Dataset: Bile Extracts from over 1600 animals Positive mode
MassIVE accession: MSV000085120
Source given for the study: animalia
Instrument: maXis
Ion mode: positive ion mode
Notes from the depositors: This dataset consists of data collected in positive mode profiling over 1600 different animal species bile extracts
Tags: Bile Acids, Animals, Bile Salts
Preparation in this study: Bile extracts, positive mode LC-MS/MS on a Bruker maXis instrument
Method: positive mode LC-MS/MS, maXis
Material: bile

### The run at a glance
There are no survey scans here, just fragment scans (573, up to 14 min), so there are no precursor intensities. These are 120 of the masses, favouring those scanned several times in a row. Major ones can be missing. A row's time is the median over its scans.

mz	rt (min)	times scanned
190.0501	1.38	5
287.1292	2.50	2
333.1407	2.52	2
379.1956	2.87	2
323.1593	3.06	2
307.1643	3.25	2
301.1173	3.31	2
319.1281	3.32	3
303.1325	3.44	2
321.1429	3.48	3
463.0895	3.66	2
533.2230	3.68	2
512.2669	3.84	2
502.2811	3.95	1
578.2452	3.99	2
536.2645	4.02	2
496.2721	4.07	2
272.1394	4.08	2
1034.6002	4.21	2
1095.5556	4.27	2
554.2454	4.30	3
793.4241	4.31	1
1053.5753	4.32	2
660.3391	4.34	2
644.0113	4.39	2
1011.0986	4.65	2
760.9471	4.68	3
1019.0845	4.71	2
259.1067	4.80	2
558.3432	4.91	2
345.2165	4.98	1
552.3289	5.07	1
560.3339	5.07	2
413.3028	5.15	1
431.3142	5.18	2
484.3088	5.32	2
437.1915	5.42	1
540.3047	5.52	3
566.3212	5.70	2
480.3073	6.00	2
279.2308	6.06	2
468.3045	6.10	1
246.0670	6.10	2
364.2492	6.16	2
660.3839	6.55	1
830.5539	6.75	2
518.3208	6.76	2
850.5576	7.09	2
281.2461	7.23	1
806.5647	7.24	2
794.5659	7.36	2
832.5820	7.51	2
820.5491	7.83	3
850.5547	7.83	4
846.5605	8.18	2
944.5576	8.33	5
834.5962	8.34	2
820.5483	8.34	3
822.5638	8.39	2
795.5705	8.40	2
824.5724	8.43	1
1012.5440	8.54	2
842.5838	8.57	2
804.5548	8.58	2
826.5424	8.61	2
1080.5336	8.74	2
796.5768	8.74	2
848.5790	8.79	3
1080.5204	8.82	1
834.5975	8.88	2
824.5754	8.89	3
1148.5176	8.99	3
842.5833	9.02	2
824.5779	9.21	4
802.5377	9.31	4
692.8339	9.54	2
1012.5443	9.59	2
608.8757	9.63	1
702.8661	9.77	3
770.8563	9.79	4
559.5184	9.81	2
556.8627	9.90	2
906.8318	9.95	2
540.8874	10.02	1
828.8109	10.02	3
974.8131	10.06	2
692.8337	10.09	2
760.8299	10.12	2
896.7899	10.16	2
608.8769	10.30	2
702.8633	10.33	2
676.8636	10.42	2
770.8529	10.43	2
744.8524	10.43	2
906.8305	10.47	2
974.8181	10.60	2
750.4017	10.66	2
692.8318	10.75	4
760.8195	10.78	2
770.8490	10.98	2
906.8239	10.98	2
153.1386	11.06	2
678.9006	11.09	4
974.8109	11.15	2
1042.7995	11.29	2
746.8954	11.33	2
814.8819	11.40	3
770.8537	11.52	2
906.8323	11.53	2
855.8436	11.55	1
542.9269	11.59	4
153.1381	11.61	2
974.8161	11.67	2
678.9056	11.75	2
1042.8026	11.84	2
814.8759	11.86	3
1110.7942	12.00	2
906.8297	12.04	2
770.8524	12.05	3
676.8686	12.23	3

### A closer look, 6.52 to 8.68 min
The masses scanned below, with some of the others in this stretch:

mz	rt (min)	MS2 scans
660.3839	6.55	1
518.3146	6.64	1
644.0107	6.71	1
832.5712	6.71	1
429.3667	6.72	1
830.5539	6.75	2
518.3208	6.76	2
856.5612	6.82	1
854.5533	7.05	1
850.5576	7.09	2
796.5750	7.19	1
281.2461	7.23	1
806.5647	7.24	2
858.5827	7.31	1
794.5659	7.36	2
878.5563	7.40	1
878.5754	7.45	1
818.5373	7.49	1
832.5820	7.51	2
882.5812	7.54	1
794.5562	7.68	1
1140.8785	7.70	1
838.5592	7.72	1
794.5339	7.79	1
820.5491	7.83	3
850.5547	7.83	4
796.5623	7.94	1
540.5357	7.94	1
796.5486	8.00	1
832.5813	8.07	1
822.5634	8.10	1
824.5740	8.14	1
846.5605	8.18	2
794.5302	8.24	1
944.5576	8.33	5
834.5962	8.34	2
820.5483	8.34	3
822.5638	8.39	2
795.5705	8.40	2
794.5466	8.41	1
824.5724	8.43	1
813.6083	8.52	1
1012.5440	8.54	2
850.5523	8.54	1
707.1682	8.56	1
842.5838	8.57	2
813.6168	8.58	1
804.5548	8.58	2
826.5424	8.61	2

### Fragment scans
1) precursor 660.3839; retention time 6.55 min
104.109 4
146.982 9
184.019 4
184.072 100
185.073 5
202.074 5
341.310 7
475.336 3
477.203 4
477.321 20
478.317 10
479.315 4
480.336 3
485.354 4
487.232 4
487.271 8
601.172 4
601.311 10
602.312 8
Best ion formula, uncertain: C31H60NNaO10P+. (p = 0.54).
Peak assignments: 601.311: C28H51NaO10P+ loss of C3H9N; 146.982: C2H5NaO4P+

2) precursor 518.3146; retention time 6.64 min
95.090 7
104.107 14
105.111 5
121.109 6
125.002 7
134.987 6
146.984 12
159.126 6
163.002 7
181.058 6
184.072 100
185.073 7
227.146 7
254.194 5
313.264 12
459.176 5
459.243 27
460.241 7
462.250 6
The ion is C24H50NNaO7P+. (p = 0.96). Likely class: Glycerophospholipids. A better scan would help confirm this.
Peak assignments: 460.241: C20H40NNaO7P+ loss of C4H10; 459.243: C21H41NaO7P+ loss of C3H9N; 146.984: C4H4O4P+; 104.107: C5H14NO+

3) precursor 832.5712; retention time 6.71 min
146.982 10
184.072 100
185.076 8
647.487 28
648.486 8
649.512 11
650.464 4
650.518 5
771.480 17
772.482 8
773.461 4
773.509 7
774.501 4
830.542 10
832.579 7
Best ion formula, uncertain: C46H82NNaO8P+. The selected precursor is its M+2 isotope peak. (p = 0.66)

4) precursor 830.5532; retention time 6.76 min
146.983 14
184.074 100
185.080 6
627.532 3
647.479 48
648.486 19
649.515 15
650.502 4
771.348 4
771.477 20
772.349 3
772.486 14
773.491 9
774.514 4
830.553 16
Best ion formula, uncertain: C42H82NNaO11P+. (p = 0.81).
Peak assignments: 830.553: C42H82NNaO11P+ (precursor); 773.491: C39H75NaO11P+ loss of C3H7N; 771.477: C39H73NaO11P+ loss of C3H9N; 185.080: C9H13O4+

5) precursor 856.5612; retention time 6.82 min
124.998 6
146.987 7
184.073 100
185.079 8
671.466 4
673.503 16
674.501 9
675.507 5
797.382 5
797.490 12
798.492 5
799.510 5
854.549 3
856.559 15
Best ion formula, uncertain: C44H84NNaO11P+. (p = 0.59).
Peak assignments: 856.559: C44H84NNaO11P+ (precursor); 799.510: C41H77NaO11P+ loss of C3H7N; 797.490: C41H75NaO11P+ loss of C3H9N

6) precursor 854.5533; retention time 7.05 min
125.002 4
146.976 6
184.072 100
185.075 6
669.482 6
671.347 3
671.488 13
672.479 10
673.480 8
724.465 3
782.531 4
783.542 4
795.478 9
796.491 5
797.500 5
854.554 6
[M+H]+ of C46H80NO11P; a weak lead is PC(18:4(6Z,9Z,12Z,15Z)/PGF1alpha), CCC=CCC=CCC=CCC=CCCCCC(=O)OCC(COP(=O)([O-])OCC[N+](C)(C)C)OC(=O)CCCCCCC1C(O)CC(O)C1C=CC(O)CCCCC or something close to it. (p = 0.50).
Peak assignments: 854.554: C46H81NO11P+ (precursor); 797.500: C43H74O11P+ loss of C3H7N; 795.478: C43H72O11P+ loss of C3H9N
Possible structures for C46H80NO11P [M+H]+ (probability): PC(18:4(6Z,9Z,12Z,15Z)/PGF1alpha), CCC=CCC=CCC=CCC=CCCCCC(=O)OCC(COP(=O)([O-])OCC[N+](C)(C)C)OC(=O)CCCCCCC1C(O)CC(O)C1C=CC(O)CCCCC 0.15; CCC=CCC(O)C=CC1C2CC(OO2)C1CC=CCCCC(=O)OC(COC(=O)CCCCCCCC=CCCCCCCCC)COP(=O)([O-])OCC[N+](C)(C)C 0.07; CCCCCC=CCC=CCC=CCCCCC(=O)OCC(COP(=O)([O-])OCC[N+](C)(C)C)OC(=O)CCCCCCC1C(=O)CC(O)C1C=CC(O)CCCCC 0.04; CCCCCC=CCC=CCC=CCCCCC(=O)OC(COC(=O)CCCCCCC1C(=O)CC(O)C1C=CC(O)CCCCC)COP(=O)([O-])OCC[N+](C)(C)C 0.03; none of these 0.71

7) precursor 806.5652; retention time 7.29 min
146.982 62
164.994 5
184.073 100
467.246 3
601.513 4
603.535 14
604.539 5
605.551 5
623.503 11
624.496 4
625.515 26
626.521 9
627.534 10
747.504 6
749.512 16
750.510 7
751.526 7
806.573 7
A weak lead: PC 38:6, C46H80NO8P, [M+H]+. (p = 0.61).
Peak assignments: 806.573: C46H81NO8P+ (precursor); 751.526: C43H76O8P+ loss of C3H5N; 750.510: C42H73NO8P+ loss of C4H8; 749.512: C43H74O8P+ loss of C3H7N; 627.534: C41H71O4+; 605.551: C39H73O4+; 603.535: C39H71O4+; 164.994: C4H6O5P+

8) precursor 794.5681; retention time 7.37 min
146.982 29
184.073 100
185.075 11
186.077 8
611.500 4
Likely formula C45H80NO8P ([M+H]+, ion C45H81NO8P+). A better scan would help confirm this. (p = 0.84)

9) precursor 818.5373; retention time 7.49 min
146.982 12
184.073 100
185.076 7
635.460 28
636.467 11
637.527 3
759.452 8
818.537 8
Best ion formula, uncertain: C44H78NNaO9P+. (p = 0.83).
Peak assignments: 818.537: C44H78NNaO9P+ (precursor); 759.452: C41H69NaO9P+ loss of C3H9N; 146.982: C2H5NaO4P+

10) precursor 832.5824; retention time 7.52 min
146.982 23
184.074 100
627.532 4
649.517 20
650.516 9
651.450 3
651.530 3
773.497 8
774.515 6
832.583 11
Likely the lipid PC 40:7 (C48H82NO8P, [M+H]+). A better scan would help confirm this. (p = 0.76).
Peak assignments: 832.583: C48H83NO8P+ (precursor); 627.532: C41H71O4+

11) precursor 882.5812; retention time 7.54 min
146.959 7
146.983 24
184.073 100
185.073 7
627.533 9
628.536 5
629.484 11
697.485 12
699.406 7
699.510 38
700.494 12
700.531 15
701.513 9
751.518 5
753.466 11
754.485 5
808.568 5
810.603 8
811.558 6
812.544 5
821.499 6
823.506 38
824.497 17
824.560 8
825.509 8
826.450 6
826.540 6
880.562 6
Best ion formula, uncertain: C48H85NO11P+. (p = 0.59).
Peak assignments: 824.497: C44H75NO11P+ loss of C4H10; 823.506: C45H76O11P+ loss of C3H9N; 812.544: C44H79NO10P+ loss of C4H6O; 753.466: C41H70O10P+; 628.536: C37H75NO4P+; 627.533: C41H71O4+; 146.983: C4H4O4P+
Possible structures for C48H84NO11P [M+H]+ (probability): CCC=CCC=CCC=CCC=CCCCCCCC(=O)OC(COC(=O)CCCCCCC1C(O)CC(O)C1C=CC(O)CCCCC)COP(=O)([O-])OCC[N+](C)(C)C 0.08; PC(PGF2alpha/20:3(5Z,8Z,11Z)), CCCCCCCCC=CCC=CCC=CCCCC(=O)OC(COC(=O)CCCC=CCC1C(O)CC(O)C1C=CC(O)CCCCC)COP(=O)([O-])OCC[N+](C)(C)C 0.06; none of these 0.86

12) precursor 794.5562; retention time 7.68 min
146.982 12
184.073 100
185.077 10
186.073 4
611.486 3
Best ion formula, uncertain: C43H82NNaO8P+. This ion alone may not settle the call. (p = 0.82).
Peak assignments: 146.982: C2H5NaO4P+

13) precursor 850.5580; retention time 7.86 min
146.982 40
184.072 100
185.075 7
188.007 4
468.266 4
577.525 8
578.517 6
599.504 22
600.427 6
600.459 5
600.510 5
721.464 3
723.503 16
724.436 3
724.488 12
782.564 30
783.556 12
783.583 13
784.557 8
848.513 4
Best ion formula, uncertain: C47H81NO10P+. (p = 0.53).
Peak assignments: 783.556: C44H80O9P+ loss of C3HNO; 724.488: C40H71NO8P+; 599.504: C39H67O4+; 577.525: C34H74O4P+

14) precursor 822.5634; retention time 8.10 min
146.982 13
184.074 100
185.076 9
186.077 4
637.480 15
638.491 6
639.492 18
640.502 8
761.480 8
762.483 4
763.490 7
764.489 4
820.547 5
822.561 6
A weak lead: PC 38:6;O, C46H80NO9P, [M+H]+. (p = 0.54).
Peak assignments: 822.561: C46H81NO9P+ (precursor); 764.489: C42H71NO9P+ loss of C4H10; 763.490: C43H72O9P+ loss of C3H9N; 146.982: C4H4O4P+

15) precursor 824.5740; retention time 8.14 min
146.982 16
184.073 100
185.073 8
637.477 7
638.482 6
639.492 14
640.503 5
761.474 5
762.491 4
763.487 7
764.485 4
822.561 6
A weak lead: PC 38:5;O, C46H82NO9P, [M+H]+. A better scan would help confirm this. (p = 0.69).
Peak assignments: 637.477: C34H70O8P+

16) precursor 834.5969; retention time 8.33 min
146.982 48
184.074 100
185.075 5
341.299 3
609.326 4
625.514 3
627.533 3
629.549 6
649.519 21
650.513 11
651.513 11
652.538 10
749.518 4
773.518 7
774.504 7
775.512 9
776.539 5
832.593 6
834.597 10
Likely the lipid PC 40:6 (C48H84NO8P, [M+H]+). (p = 0.82).
Peak assignments: 629.549: C41H73O4+

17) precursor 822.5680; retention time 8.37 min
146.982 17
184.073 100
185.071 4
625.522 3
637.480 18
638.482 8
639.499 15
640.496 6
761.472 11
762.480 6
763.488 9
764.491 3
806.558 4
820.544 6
A weak lead: PC 38:6;O, C46H80NO9P, [M+H]+. (p = 0.54).
Peak assignments: 763.488: C43H72O9P+ loss of C3H9N

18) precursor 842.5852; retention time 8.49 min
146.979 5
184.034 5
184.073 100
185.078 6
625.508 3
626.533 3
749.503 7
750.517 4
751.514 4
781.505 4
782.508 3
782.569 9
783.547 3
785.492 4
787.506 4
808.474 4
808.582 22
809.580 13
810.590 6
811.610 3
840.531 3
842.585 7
Best ion formula, uncertain: C46H85NO10P+. A better scan would help confirm this. (p = 0.77).
Peak assignments: 842.585: C46H85NO10P+ (precursor); 782.569: C44H81NO8P+ loss of C2H4O2

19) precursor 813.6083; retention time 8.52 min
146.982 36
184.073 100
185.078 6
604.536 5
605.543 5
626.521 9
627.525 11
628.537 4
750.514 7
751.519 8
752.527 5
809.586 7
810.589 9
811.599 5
Best ion formula, uncertain: C45H86N2O8P+. This ion alone may not settle the call. (p = 0.89)

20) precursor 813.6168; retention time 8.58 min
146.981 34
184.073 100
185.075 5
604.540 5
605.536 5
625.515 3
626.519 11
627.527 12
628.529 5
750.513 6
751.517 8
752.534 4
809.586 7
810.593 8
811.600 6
Best ion formula, uncertain: C45H86N2O8P+. This ion alone may not settle the call. (p = 0.58)

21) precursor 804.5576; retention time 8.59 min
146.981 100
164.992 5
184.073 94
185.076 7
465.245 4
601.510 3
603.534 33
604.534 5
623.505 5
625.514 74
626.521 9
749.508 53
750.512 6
Best ion formula, uncertain: C44H80NNaO8P+. (p = 0.68). Likely class: Glycerophospholipids.
Peak assignments: 164.992: C2H7NaO5P+; 146.981: C2H5NaO4P+

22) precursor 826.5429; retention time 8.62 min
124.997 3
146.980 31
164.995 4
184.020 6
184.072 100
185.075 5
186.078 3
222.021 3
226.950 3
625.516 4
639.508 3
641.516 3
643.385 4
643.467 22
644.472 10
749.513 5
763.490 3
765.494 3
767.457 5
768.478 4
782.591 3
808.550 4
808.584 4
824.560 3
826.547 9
A weak lead: PC 40:9;O, C48H78NO9P, [M+H-H2O]+. A better scan would help confirm this. (p = 0.58).
Peak assignments: 767.457: C45H68O8P+ loss of C3H9N; 749.513: C43H74O8P+ loss of C5H3N; 164.995: C4H6O5P+

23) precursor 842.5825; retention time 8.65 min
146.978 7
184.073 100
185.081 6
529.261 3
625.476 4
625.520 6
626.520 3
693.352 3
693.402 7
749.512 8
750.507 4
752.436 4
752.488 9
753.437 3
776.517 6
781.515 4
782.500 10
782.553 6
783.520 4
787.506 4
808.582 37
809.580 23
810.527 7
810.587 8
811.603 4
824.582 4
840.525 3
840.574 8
A weak lead: PC 38:4;O2, C46H84NO10P, [M+H]+. A better scan would help confirm this. (p = 0.67).
Peak assignments: 824.582: C46H83NO9P+ loss of H2O; 783.520: C43H76O10P+ loss of C3H9N; 776.517: C44H75NO8P+; 625.476: C33H70O8P+; 185.081: C9H13O4+

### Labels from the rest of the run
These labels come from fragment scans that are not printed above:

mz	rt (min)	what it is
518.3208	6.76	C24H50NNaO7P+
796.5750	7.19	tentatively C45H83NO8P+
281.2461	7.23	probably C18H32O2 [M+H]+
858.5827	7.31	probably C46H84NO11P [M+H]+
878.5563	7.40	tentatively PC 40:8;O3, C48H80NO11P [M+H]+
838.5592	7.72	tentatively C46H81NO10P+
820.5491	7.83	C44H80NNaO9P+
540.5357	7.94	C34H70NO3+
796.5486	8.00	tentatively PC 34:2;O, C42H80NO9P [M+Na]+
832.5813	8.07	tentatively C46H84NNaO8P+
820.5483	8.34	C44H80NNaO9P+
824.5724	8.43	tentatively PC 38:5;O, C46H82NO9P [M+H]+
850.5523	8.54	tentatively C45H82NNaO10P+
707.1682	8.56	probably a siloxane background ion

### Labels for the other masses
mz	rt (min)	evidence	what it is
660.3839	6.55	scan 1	tentatively C31H60NNaO10P+
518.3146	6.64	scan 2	probably C24H50NNaO7P+
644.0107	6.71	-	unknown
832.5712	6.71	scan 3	perhaps an isotope peak of C46H82NNaO8P+
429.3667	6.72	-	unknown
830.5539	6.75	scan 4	tentatively C42H82NNaO11P+
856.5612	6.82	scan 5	tentatively C44H84NNaO11P+
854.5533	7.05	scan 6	tentatively PC(18:4(6Z,9Z,12Z,15Z)/PGF1alpha) or an isomer, C46H80NO11P [M+H]+
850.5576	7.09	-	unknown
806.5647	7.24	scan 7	tentatively PC 38:6, C46H80NO8P [M+H]+
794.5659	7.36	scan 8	probably C45H80NO8P [M+H]+
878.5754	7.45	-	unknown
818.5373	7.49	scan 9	tentatively C44H78NNaO9P+
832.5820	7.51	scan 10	likely PC 40:7, C48H82NO8P [M+H]+
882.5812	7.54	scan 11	tentatively C48H85NO11P+
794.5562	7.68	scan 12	tentatively C43H82NNaO8P+
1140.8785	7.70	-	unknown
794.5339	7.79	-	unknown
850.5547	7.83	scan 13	tentatively C47H81NO10P+
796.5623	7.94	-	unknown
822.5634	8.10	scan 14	tentatively PC 38:6;O, C46H80NO9P [M+H]+
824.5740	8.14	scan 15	tentatively PC 38:5;O, C46H82NO9P [M+H]+
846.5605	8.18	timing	probably [M+Na]+ of the molecule that gives 824.5740 (tentatively PC 38:5;O)
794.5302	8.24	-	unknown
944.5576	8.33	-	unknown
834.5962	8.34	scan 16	likely PC 40:6, C48H84NO8P [M+H]+
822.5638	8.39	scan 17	tentatively PC 38:6;O, C46H80NO9P [M+H]+
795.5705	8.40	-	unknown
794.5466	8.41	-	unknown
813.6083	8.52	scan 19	tentatively C45H86N2O8P+
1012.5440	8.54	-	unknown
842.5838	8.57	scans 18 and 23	tentatively PC 38:4;O2, C46H84NO10P [M+H]+
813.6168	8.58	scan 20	tentatively C45H86N2O8P+
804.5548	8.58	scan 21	tentatively C44H80NNaO8P+
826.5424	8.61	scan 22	tentatively PC 40:9;O, C48H78NO9P [M+H-H2O]+

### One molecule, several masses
- At 8.14 min, 2 masses probably come from one molecule, tentatively PC 38:5;O (C46H82NO9P): 824.5740 [M+H]+ and 846.5605 [M+Na]+.